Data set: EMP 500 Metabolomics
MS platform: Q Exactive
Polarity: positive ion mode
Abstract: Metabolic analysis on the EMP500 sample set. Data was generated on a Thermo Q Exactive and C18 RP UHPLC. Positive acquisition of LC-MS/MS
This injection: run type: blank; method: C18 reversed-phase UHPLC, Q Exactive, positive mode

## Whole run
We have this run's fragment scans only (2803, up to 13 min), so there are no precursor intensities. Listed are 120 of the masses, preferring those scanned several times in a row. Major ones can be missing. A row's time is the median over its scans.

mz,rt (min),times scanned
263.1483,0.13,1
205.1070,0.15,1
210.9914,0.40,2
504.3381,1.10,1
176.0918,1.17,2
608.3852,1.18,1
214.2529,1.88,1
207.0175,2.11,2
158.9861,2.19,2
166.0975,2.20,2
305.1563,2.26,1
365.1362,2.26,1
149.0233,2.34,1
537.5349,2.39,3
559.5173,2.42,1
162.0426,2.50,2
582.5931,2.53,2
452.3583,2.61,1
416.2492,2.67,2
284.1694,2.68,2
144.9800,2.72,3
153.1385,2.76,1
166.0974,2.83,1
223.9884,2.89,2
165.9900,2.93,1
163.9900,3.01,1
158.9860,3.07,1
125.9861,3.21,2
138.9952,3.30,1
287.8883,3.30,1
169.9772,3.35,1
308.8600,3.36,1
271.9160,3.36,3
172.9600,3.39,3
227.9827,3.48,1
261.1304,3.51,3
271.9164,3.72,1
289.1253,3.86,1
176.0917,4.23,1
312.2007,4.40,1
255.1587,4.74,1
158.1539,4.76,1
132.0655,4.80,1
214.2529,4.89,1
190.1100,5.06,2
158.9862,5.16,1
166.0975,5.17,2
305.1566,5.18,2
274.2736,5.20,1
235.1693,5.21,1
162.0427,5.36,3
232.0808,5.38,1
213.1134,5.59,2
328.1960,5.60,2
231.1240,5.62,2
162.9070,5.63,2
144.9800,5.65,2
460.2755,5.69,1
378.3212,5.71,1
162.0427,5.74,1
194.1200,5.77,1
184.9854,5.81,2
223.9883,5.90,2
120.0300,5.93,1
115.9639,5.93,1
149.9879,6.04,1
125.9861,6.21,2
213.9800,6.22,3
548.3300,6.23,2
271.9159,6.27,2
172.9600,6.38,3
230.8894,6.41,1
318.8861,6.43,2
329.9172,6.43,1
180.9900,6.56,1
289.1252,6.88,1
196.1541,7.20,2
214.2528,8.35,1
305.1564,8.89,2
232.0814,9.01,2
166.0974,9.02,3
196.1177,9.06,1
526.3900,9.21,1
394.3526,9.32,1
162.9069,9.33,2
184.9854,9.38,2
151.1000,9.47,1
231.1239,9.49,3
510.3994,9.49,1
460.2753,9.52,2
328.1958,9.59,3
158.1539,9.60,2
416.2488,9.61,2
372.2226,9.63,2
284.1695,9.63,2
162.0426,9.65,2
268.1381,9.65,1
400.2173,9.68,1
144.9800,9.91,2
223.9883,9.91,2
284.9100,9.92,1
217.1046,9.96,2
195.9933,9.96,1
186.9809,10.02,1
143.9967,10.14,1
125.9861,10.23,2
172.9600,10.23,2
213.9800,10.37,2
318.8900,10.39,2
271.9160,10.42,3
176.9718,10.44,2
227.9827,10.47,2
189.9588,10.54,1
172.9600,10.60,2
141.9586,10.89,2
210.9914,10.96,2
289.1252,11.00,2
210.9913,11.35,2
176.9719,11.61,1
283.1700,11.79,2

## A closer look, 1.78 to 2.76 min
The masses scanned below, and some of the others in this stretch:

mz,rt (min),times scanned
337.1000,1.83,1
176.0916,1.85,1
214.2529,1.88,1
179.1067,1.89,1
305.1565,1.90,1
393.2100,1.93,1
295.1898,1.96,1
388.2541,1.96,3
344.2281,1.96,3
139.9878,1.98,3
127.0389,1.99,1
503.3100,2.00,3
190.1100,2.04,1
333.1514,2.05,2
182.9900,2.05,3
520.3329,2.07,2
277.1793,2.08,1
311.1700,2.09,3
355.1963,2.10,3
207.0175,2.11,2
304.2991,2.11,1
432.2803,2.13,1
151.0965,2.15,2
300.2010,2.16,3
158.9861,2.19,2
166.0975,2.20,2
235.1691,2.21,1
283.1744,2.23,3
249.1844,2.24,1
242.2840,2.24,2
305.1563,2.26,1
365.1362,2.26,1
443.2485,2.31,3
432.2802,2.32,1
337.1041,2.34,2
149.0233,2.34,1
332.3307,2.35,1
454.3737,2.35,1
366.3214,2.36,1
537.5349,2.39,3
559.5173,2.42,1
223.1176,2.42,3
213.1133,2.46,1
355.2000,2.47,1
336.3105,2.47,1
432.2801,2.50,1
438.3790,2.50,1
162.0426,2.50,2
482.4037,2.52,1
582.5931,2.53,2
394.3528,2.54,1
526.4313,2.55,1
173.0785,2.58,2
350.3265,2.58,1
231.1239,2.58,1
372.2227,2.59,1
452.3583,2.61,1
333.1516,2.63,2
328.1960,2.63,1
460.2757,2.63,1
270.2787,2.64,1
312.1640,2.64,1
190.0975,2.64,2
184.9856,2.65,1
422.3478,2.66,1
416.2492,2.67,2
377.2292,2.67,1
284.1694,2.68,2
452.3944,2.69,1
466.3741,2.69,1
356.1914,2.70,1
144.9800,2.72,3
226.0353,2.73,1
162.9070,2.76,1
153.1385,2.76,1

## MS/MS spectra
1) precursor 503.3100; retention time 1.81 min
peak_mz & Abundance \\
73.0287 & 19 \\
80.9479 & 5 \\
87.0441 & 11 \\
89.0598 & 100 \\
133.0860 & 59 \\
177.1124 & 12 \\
C22H46O12, seen as [M+H]+. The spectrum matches undecaethylene glycol, OCCOCCOCCOCCOCCOCCOCCOCCOCCOCCOCCO (MSI level 2). Compound class: Organic oxygen compounds / Organooxygen compounds.
Assigned peaks: 87.0441: C4H7O2+; 89.0598: C4H9O2+; 177.1124: C8H17O4+

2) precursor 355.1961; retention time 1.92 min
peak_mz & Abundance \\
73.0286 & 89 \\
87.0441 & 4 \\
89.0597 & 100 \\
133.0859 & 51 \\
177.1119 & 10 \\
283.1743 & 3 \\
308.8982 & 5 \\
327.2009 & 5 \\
C15H31O9+; most likely C15H30O9 as [M+H]+. No structure assigned. Likely class: Carboxylic acids and derivatives.
Assigned peaks: 73.0286: C3H5O2+; 87.0441: C4H7O2+; 89.0597: C4H9O2+; 177.1119: C8H17O4+; 327.2009: C14H31O8+
Candidates for C15H30O9 [M+H]+, with the chance of each: 0.22 O=COCCOCCOCCOCCOCCOCCOCCO (in silico); 0.78 not listed

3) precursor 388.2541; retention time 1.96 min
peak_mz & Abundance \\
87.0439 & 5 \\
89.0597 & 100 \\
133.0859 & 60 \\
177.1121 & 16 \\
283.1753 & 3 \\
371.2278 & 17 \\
Octaethylene glycol, OCCOCCOCCOCCOCCOCCOCCOCCO; C16H34O9, [M+NH4]+. No standard was run. Likely class: Organooxygen compounds.
Assigned peaks: 87.0439: C4H7O2+; 89.0597: C4H9O2+; 177.1121: C8H17O4+; 371.2278: C16H35O9+
Candidates for C16H34O9 [M+NH4]+, with the chance of each: 0.90 Octaethylene glycol, OCCOCCOCCOCCOCCOCCOCCOCCO; 0.10 not listed

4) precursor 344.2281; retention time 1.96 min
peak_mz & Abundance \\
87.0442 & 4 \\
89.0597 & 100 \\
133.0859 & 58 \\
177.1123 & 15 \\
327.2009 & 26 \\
heptaethylene glycol, OCCOCCOCCOCCOCCOCCOCCO; C14H30O8, [M+NH4]+. No standard was run. Likely class: Organooxygen compounds.
Assigned peaks: 87.0442: C4H7O2+; 89.0597: C4H9O2+; 177.1123: C8H17O4+; 327.2009: C14H31O8+
Candidates for C14H30O8 [M+NH4]+, with the chance of each: 0.96 heptaethylene glycol, OCCOCCOCCOCCOCCOCCOCCO; 0.04 not listed

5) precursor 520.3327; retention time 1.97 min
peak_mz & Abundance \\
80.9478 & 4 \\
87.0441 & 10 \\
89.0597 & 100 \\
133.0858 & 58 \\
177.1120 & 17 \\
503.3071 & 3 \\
Neutral formula C22H46O12 ([M+NH4]+); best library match undecaethylene glycol, SMILES OCCOCCOCCOCCOCCOCCOCCOCCOCCOCCOCCO. Belongs to Organic oxygen compounds > Organooxygen compounds.
Assigned peaks: 87.0441: C4H7O2+; 89.0597: C4H9O2+; 177.1120: C8H17O4+; 503.3071: C22H47O12+

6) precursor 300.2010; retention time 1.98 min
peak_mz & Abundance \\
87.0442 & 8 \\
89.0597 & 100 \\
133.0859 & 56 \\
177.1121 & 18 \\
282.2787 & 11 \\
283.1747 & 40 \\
Hexaethylene glycol, OCCOCCOCCOCCOCCOCCO; C12H26O7, [M+NH4]+. No standard was run. Likely class: Organooxygen compounds.
Assigned peaks: 87.0442: C4H7O2+; 89.0597: C4H9O2+; 283.1747: C12H27O7+
Candidates for C12H26O7 [M+NH4]+, with the chance of each: 0.94 Hexaethylene glycol, OCCOCCOCCOCCOCCOCCO; 0.06 not listed

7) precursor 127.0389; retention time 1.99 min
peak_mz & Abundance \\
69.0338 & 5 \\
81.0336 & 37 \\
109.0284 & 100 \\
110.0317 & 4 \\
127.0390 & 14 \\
Ion formula C6H7O3+; adduct and structure open.
Assigned peaks: 69.0338: C4H5O+; 81.0336: C5H5O+; 109.0284: C6H5O2+; 127.0390: C6H7O3+ precursor

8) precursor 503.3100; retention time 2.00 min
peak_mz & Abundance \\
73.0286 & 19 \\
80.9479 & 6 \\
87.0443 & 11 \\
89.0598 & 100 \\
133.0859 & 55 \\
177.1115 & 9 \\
Neutral formula C22H46O12 ([M+H]+); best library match undecaethylene glycol, SMILES OCCOCCOCCOCCOCCOCCOCCOCCOCCOCCOCCO. Class: Organooxygen compounds.
Assigned peaks: 87.0443: C4H7O2+; 89.0598: C4H9O2+; 177.1115: C8H17O4+

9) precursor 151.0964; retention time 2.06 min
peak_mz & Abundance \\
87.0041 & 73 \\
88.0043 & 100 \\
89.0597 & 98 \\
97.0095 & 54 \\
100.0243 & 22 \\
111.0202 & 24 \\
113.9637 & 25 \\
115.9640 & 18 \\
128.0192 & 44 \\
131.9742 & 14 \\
Ion formula C6H15O4+; adduct and structure open. Much of the strong signal is not assigned to this ion.

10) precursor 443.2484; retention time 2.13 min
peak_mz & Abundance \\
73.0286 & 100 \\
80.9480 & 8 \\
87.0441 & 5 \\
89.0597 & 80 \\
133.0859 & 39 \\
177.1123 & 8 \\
C19H39O11+; most likely C19H38O11 as [M+H]+. No structure assigned.
Assigned peaks: 73.0286: C3H5O2+; 87.0441: C4H7O2+; 89.0597: C4H9O2+; 177.1123: C8H17O4+
Candidates for C19H38O11 [M+H]+, with the chance of each: 0.17 O=COCCOCCOCCOCCOCCOCCOCCOCCOCCO (in silico); 0.05 O=C(O)CCOCCOCCOCCOCCOCCOCCOCCOCCO; 0.78 not listed

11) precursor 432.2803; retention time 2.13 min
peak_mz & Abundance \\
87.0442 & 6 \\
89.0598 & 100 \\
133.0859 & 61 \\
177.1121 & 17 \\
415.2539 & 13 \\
Likely Nonaethylene glycol, OCCOCCOCCOCCOCCOCCOCCOCCOCCO (C18H38O10, [M+NH4]+). Likely class: Organooxygen compounds.
Assigned peaks: 87.0442: C4H7O2+; 89.0598: C4H9O2+; 177.1121: C8H17O4+; 415.2539: C18H39O10+
Candidates for C18H38O10 [M+NH4]+, with the chance of each: 0.88 Nonaethylene glycol, OCCOCCOCCOCCOCCOCCOCCOCCOCCO; 0.12 not listed

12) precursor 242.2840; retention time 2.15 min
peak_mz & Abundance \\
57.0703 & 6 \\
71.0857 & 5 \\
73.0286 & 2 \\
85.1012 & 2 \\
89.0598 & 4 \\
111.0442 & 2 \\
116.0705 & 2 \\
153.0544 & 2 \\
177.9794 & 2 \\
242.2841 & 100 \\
Ion formula C16H36N+; adduct and structure open.

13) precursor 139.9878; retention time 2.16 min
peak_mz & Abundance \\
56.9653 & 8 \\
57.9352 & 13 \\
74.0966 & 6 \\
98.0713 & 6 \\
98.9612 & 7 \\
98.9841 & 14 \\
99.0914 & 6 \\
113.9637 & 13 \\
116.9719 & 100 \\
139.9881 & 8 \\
Likely inorganic or metal-containing ion.

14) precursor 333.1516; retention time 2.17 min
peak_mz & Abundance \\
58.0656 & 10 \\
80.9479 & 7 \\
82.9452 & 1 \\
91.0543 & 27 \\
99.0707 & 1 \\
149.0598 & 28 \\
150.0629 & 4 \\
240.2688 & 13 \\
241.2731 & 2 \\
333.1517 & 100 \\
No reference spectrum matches. Formula: undetermined. Low-mass fragments fit 91.0543 C7H7+, 58.0656 C3H8N+. Often a marker: 91.0543 (benzyl or tropylium); isomers are possible.

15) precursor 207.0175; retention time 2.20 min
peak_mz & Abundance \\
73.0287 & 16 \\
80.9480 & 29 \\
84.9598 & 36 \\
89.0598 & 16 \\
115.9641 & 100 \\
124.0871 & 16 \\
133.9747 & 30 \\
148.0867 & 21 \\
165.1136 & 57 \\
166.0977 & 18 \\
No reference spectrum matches. Formula: undetermined. Low-mass fragments fit 73.0287 C3H5O2+.

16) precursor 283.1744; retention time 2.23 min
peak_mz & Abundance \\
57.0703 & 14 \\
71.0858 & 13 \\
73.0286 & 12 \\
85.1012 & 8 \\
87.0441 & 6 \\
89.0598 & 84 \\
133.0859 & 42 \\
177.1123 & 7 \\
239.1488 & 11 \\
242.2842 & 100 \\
Ion formula C12H27O7+; adduct and structure open. Likely class: Organooxygen compounds. May be an in-source fragment.
Assigned peaks: 57.0703: C4H9+; 71.0858: C5H11+; 73.0286: C3H5O2+; 85.1012: C6H13+; 87.0441: C4H7O2+; 89.0598: C4H9O2+; 177.1123: C8H17O4+; 239.1488: C10H23O6+

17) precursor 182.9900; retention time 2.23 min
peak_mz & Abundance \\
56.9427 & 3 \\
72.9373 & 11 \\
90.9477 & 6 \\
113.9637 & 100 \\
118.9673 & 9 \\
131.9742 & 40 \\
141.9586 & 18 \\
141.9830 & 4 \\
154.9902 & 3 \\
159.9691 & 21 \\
Likely inorganic or metal-containing ion.

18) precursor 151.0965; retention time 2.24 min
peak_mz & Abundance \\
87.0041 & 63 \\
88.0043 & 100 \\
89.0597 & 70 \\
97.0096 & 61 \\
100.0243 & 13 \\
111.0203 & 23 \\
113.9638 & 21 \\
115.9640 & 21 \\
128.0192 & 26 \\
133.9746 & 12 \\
Ion formula C6H15O4+; adduct and structure open. Much of the strong signal is not assigned to this ion.

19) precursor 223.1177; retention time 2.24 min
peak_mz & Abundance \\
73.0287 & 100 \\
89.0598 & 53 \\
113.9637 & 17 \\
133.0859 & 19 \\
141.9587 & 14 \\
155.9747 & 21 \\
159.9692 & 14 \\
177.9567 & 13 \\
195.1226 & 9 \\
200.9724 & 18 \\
Likely 2-[2-[2-(2-hydroxyethoxy)ethoxy]ethoxy]ethyl formate, O=COCCOCCOCCOCCO (C9H18O6, [M+H]+). Likely class: Carboxylic acids and derivatives.
Assigned peaks: 73.0287: C3H5O2+; 89.0598: C4H9O2+; 195.1226: C8H19O5+
Candidates for C9H18O6 [M+H]+, with the chance of each: 0.77 2-[2-[2-(2-hydroxyethoxy)ethoxy]ethoxy]ethyl formate, O=COCCOCCOCCOCCO; 0.23 not listed

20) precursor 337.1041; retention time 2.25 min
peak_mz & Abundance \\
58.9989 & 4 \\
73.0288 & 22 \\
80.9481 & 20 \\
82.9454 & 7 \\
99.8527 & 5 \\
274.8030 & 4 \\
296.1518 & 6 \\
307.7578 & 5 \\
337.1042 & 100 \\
Ion formula probably C18H18NaO5+. This ion alone may not settle the call.

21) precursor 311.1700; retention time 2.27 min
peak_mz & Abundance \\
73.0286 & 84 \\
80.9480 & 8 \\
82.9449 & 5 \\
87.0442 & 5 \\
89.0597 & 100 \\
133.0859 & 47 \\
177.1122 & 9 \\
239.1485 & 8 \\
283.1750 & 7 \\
Likely O=COCCOCCOCCOCCOCCOCCO (C13H26O8, [M+H]+). Likely class: Carboxylic acids and derivatives.
Assigned peaks: 73.0286: C3H5O2+; 87.0442: C4H7O2+; 89.0597: C4H9O2+; 177.1122: C8H17O4+; 239.1485: C10H23O6+; 283.1750: C12H27O7+
Candidates for C13H26O8 [M+H]+, with the chance of each: 0.71 O=COCCOCCOCCOCCOCCOCCO; 0.03 O=C(O)CCOCCOCCOCCOCCOCCO; 0.26 not listed

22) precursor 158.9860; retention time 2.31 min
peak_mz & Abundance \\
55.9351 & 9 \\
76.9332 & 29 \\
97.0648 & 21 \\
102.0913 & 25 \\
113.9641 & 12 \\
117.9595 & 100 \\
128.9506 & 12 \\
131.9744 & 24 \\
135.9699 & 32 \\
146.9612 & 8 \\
Likely inorganic or metal-containing ion.

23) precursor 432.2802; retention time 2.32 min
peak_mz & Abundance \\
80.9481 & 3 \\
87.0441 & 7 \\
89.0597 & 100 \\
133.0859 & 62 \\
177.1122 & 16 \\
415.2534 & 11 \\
Likely Nonaethylene glycol, OCCOCCOCCOCCOCCOCCOCCOCCOCCO (C18H38O10, [M+NH4]+). Likely class: Organooxygen compounds.
Assigned peaks: 87.0441: C4H7O2+; 89.0597: C4H9O2+; 177.1122: C8H17O4+; 415.2534: C18H39O10+
Candidates for C18H38O10 [M+NH4]+, with the chance of each: 0.88 Nonaethylene glycol, OCCOCCOCCOCCOCCOCCOCCOCCOCCO; 0.12 not listed

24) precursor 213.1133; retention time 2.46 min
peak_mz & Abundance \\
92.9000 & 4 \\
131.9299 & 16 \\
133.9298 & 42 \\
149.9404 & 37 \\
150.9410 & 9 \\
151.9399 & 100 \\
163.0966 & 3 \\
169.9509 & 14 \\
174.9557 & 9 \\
Likely inorganic or metal-containing ion.

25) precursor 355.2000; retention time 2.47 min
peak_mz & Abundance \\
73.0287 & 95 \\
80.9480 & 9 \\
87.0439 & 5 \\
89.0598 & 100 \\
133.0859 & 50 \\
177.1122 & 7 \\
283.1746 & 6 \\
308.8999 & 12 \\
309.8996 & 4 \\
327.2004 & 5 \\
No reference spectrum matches. Formula: undetermined. Low-mass fragments fit 89.0598 C4H9O2+, 73.0287 C3H5O2+. Often a marker: 89.0598 (polyethylene glycol unit); isomers are possible.

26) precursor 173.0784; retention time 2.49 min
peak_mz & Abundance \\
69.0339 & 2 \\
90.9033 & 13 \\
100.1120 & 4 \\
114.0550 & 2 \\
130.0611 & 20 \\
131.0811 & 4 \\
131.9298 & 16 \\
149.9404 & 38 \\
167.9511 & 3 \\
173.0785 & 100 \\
Ion formula probably C6H14NaO4+. This ion alone may not settle the call.

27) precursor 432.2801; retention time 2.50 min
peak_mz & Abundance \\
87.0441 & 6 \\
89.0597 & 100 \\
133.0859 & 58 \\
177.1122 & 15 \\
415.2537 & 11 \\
Likely Nonaethylene glycol, OCCOCCOCCOCCOCCOCCOCCOCCOCCO (C18H38O10, [M+NH4]+). Likely class: Organooxygen compounds.
Assigned peaks: 87.0441: C4H7O2+; 89.0597: C4H9O2+; 177.1122: C8H17O4+; 415.2537: C18H39O10+
Candidates for C18H38O10 [M+NH4]+, with the chance of each: 0.88 Nonaethylene glycol, OCCOCCOCCOCCOCCOCCOCCOCCOCCO; 0.12 not listed

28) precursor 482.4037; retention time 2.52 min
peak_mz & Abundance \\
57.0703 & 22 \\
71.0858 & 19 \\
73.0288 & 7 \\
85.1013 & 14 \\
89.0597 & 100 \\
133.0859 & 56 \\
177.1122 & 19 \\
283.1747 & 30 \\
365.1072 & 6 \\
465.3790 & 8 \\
C25H56NO7+; most likely C25H52O7 as [M+NH4]+. No structure assigned.
Assigned peaks: 57.0703: C4H9+; 71.0858: C5H11+; 73.0288: C3H5O2+; 85.1013: C6H13+; 283.1747: C12H27O7+; 465.3790: C25H53O7+
Candidates for C25H52O7 [M+NH4]+, with the chance of each: 0.13 CCCCCCCCCCCCCOCCOCCOCCOCCOCCOCCO; 0.07 CCCCCCCCCCCC(C)OCCOCCOCCOCCOCCOCCO (in silico); 0.80 not listed

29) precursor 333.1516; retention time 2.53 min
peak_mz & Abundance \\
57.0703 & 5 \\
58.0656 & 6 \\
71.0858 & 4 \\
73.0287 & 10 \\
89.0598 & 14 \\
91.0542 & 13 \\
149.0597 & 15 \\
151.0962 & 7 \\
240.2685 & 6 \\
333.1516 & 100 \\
Tentatively O=COCCOCCOCCOCCOCCOCCO (C13H26O8, [M+Na]+). This ion alone may not settle the call.
Assigned peaks: 57.0703: C4H9+; 71.0858: C5H11+; 73.0287: C3H5O2+; 89.0598: C4H9O2+; 91.0542: C7H7+; 149.0597: C9H9O2+; 151.0962: C6H15O4+; 333.1516: C13H26NaO8+ precursor

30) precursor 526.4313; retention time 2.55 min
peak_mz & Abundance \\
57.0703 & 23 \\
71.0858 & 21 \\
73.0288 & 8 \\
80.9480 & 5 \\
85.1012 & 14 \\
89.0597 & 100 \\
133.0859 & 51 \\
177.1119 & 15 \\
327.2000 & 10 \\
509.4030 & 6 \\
[M+NH4]+ of C27H56O8; a weak lead is CCCCCCCCCCCCCOCCOCCOCCOCCOCCOCCOCCO or something close to it. Likely class: Organooxygen compounds.
Assigned peaks: 57.0703: C4H9+; 71.0858: C5H11+; 73.0288: C3H5O2+; 85.1012: C6H13+; 327.2000: C14H31O8+; 509.4030: C27H57O8+
Candidates for C27H56O8 [M+NH4]+, with the chance of each: 0.41 CCCCCCCCCCCCCOCCOCCOCCOCCOCCOCCOCCO; 0.04 CC(C)CCCCCCCCCCOCCOCCOCCOCCOCCOCCOCCO; 0.55 not listed

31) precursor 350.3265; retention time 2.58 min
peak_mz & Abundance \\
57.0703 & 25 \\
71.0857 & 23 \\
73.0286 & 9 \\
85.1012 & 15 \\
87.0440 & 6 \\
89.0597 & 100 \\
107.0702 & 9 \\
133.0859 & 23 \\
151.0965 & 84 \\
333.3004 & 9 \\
[M+NH4]+ of C19H40O4; a weak lead is 2-[2-(2-tridecoxyethoxy)ethoxy]ethanol, CCCCCCCCCCCCCOCCOCCOCCO or something close to it. Likely class: Organooxygen compounds.
Assigned peaks: 57.0703: C4H9+; 71.0857: C5H11+; 73.0286: C3H5O2+; 85.1012: C6H13+; 87.0440: C4H7O2+; 107.0702: C4H11O3+; 151.0965: C6H15O4+; 333.3004: C19H41O4+
Candidates for C19H40O4 [M+NH4]+, with the chance of each: 0.43 2-[2-(2-tridecoxyethoxy)ethoxy]ethanol, CCCCCCCCCCCCCOCCOCCOCCO; 0.07 2-[2-[2-(11-methyldodecoxy)ethoxy]ethoxy]ethanol, CC(C)CCCCCCCCCCOCCOCCOCCO; 0.50 not listed

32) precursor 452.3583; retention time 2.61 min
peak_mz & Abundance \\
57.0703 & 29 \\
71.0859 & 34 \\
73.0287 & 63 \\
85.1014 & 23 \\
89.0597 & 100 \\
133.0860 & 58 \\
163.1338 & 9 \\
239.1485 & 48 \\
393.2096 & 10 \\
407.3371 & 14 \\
C23H50NO7+; most likely C23H46O7 as [M+NH4]+. No structure assigned. Likely class: Carboxylic acids and derivatives.
Assigned peaks: 57.0703: C4H9+; 71.0859: C5H11+; 73.0287: C3H5O2+; 85.1014: C6H13+; 89.0597: C4H9O2+; 163.1338: C8H19O3+; 239.1485: C10H23O6+; 407.3371: C22H47O6+
Candidates for C23H46O7 [M+NH4]+, with the chance of each: 0.09 CCCCCCCCCCCCOCCOCCOCCOCCOCCOC=O (in silico); 0.07 C=CCCCCCCCCCOCCOCCOCCOCCOCCOCCO; 0.84 not listed

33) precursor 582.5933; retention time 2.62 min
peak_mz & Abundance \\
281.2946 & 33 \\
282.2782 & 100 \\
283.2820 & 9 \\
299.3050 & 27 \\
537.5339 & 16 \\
Likely N-[2-(hexadecanoylamino)ethyl]octadecanamide, CCCCCCCCCCCCCCCCCC(=O)NCCNC(=O)CCCCCCCCCCCCCCC or a close isomer (C36H72N2O2, [M+NH4]+).
Assigned peaks: 281.2946: C18H37N2+; 282.2782: C18H36NO+; 299.3050: C18H39N2O+; 537.5339: C34H69N2O2+

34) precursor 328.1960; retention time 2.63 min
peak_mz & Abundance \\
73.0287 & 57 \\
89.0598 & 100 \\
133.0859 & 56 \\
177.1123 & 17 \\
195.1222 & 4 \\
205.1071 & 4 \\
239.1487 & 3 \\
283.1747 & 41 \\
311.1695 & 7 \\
[M+NH4]+ of C13H26O8; a weak lead is O=COCCOCCOCCOCCOCCOCCO or something close to it. Likely class: Carboxylic acids and derivatives.
Assigned peaks: 73.0287: C3H5O2+; 89.0598: C4H9O2+; 177.1123: C8H17O4+; 283.1747: C12H27O7+; 311.1695: C13H27O8+
Candidates for C13H26O8 [M+NH4]+, with the chance of each: 0.44 O=COCCOCCOCCOCCOCCOCCO; 0.56 not listed

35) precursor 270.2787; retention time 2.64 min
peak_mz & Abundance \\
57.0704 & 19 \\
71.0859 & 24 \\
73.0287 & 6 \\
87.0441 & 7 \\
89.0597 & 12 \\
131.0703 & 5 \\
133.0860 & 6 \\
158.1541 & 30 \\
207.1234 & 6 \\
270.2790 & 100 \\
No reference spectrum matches. Formula: undetermined. Low-mass fragments fit 71.0859 C5H11+, 57.0704 C4H9+.

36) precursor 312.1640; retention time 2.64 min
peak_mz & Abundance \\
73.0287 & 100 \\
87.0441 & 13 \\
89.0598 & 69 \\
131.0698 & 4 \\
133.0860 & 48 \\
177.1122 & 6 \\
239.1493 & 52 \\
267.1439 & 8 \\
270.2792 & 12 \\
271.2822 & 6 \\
C12H26NO8+; most likely C12H22O8 as [M+NH4]+. No structure assigned. Likely class: Carboxylic acids and derivatives.
Assigned peaks: 73.0287: C3H5O2+; 87.0441: C4H7O2+; 89.0598: C4H9O2+; 131.0698: C6H11O3+; 177.1122: C8H17O4+; 239.1493: C10H23O6+; 267.1439: C11H23O7+
Candidates for C12H22O8 [M+NH4]+, with the chance of each: 0.18 O=COCCOCCOCCOCCOCCOC=O (in silico); 0.82 not listed

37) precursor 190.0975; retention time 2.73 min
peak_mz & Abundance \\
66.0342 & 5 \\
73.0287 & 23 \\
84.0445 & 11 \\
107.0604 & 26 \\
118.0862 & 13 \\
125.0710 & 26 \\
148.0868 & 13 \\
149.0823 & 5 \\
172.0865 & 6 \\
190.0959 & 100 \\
C10H12N3O+; most likely C10H11N3O as [M+H]+. No structure assigned.
Assigned peaks: 66.0342: C4H4N+; 84.0445: C4H6NO+; 107.0604: C6H7N2+; 125.0710: C6H9N2O+; 148.0868: C8H10N3+; 172.0865: C10H10N3+; 190.0959: C10H12N3O+ precursor
Candidates for C10H11N3O [M+H]+, with the chance of each: 0.12 Cc1cc(C)n2c(=O)cc(C)nc2n1 (in silico); 0.88 not listed

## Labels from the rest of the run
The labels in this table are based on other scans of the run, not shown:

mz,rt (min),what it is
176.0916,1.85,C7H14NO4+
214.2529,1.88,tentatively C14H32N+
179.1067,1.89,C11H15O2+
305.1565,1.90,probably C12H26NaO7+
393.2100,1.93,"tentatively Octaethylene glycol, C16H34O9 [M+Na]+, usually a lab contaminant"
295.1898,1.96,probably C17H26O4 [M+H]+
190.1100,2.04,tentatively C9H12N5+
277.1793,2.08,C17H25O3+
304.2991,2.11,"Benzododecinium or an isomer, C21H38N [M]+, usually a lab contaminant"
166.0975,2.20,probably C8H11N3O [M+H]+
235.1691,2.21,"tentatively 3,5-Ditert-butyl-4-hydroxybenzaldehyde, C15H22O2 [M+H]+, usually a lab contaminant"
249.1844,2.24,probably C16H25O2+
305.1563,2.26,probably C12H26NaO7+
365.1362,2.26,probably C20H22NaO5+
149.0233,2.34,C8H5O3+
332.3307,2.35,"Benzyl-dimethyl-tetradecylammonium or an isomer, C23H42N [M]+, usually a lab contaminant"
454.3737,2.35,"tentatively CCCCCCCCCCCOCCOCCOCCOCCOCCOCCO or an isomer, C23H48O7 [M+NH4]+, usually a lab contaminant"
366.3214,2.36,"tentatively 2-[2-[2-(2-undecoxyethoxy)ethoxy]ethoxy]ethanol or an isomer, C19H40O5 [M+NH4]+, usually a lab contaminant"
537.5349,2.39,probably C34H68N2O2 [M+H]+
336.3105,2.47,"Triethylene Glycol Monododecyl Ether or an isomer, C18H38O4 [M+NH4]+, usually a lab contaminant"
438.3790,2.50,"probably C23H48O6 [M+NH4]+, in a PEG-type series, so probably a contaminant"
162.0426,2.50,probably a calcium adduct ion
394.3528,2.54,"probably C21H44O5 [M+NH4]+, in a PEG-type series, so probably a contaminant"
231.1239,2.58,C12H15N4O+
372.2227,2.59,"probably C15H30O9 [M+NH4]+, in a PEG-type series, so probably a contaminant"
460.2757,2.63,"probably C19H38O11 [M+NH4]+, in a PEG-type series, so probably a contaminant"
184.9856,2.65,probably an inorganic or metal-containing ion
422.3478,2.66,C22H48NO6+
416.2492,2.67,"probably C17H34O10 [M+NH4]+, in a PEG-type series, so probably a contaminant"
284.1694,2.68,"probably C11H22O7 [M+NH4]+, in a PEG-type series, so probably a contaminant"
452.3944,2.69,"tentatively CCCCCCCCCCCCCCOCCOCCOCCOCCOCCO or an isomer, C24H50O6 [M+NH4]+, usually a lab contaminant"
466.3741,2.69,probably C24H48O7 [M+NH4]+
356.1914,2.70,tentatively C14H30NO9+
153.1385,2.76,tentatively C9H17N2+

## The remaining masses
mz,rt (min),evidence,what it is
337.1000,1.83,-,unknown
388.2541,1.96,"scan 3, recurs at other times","Octaethylene glycol, C16H34O9 [M+NH4]+, usually a lab contaminant (perhaps background, or a peak's tail)"
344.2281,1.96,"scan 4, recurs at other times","heptaethylene glycol, C14H30O8 [M+NH4]+, usually a lab contaminant (perhaps background, or a peak's tail)"
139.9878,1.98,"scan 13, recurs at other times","probably an inorganic or metal-containing ion (perhaps background, or a peak's tail)"
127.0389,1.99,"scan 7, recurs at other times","C6H7O3+ (perhaps background, or a peak's tail)"
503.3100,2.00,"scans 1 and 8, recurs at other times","putatively undecaethylene glycol, C22H46O12 [M+H]+, usually a lab contaminant (perhaps background, or a peak's tail)"
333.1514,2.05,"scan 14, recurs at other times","unknown (perhaps background, or a peak's tail)"
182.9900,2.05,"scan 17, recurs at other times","probably an inorganic or metal-containing ion (perhaps background, or a peak's tail)"
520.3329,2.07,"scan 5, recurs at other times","putatively undecaethylene glycol, C22H46O12 [M+NH4]+, usually a lab contaminant (perhaps background, or a peak's tail)"
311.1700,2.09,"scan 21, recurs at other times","likely O=COCCOCCOCCOCCOCCOCCO, C13H26O8 [M+H]+, usually a lab contaminant (perhaps background, or a peak's tail)"
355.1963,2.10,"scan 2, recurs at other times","probably C15H30O9 [M+H]+ (perhaps background, or a peak's tail)"
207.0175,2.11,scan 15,unknown
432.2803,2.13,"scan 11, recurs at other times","likely Nonaethylene glycol, C18H38O10 [M+NH4]+, usually a lab contaminant (perhaps background, or a peak's tail)"
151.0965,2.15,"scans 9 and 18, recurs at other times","probably C6H15O4+ (the spectrum may be mixed) (perhaps background, or a peak's tail)"
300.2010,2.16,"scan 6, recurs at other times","Hexaethylene glycol, C12H26O7 [M+NH4]+, usually a lab contaminant (perhaps background, or a peak's tail)"
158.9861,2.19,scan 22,probably an inorganic or metal-containing ion
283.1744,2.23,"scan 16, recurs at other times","C12H27O7+ (perhaps background, or a peak's tail)"
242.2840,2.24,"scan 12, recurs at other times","probably C16H36N+ (perhaps background, or a peak's tail)"
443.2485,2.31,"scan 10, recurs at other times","probably C19H38O11 [M+H]+ (perhaps background, or a peak's tail)"
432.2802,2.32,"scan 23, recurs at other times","likely Nonaethylene glycol, C18H38O10 [M+NH4]+, usually a lab contaminant (perhaps background, or a peak's tail)"
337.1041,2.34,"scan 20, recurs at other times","tentatively C18H18NaO5+ (perhaps background, or a peak's tail)"
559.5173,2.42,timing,probably [M+Na]+ of the molecule that gives 537.5349 (C34H68N2O2)
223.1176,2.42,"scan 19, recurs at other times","likely 2-[2-[2-(2-hydroxyethoxy)ethoxy]ethoxy]ethyl formate, C9H18O6 [M+H]+, usually a lab contaminant (perhaps background, or a peak's tail)"
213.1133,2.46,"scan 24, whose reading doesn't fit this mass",unknown
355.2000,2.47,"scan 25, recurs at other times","unknown (perhaps background, or a peak's tail)"
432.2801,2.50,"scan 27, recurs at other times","likely Nonaethylene glycol, C18H38O10 [M+NH4]+, usually a lab contaminant (perhaps background, or a peak's tail)"
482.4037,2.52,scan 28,"probably C25H52O7 [M+NH4]+, in a PEG-type series, so probably a contaminant"
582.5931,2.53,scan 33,"likely N-[2-(hexadecanoylamino)ethyl]octadecanamide or an isomer, C36H72N2O2 [M+NH4]+, usually a lab contaminant"
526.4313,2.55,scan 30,"tentatively CCCCCCCCCCCCCOCCOCCOCCOCCOCCOCCOCCO or an isomer, C27H56O8 [M+NH4]+, usually a lab contaminant"
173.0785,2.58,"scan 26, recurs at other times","tentatively C6H14NaO4+ (perhaps background, or a peak's tail)"
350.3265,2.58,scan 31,"tentatively 2-[2-(2-tridecoxyethoxy)ethoxy]ethanol or an isomer, C19H40O4 [M+NH4]+, usually a lab contaminant"
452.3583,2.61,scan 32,probably C23H46O7 [M+NH4]+
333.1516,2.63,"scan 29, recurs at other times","tentatively O=COCCOCCOCCOCCOCCOCCO, C13H26O8 [M+Na]+, usually a lab contaminant (perhaps background, or a peak's tail)"
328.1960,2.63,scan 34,"tentatively O=COCCOCCOCCOCCOCCOCCO or an isomer, C13H26O8 [M+NH4]+, usually a lab contaminant"
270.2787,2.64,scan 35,unknown
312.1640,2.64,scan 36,probably C12H22O8 [M+NH4]+
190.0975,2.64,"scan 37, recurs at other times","probably C10H11N3O [M+H]+ (perhaps background, or a peak's tail)"
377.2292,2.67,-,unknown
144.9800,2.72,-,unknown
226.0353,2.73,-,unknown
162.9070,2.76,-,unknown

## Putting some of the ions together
- At 2.39 min, 2 masses probably come from one molecule, C34H68N2O2: 537.5349 [M+H]+ and 559.5173 [M+Na]+.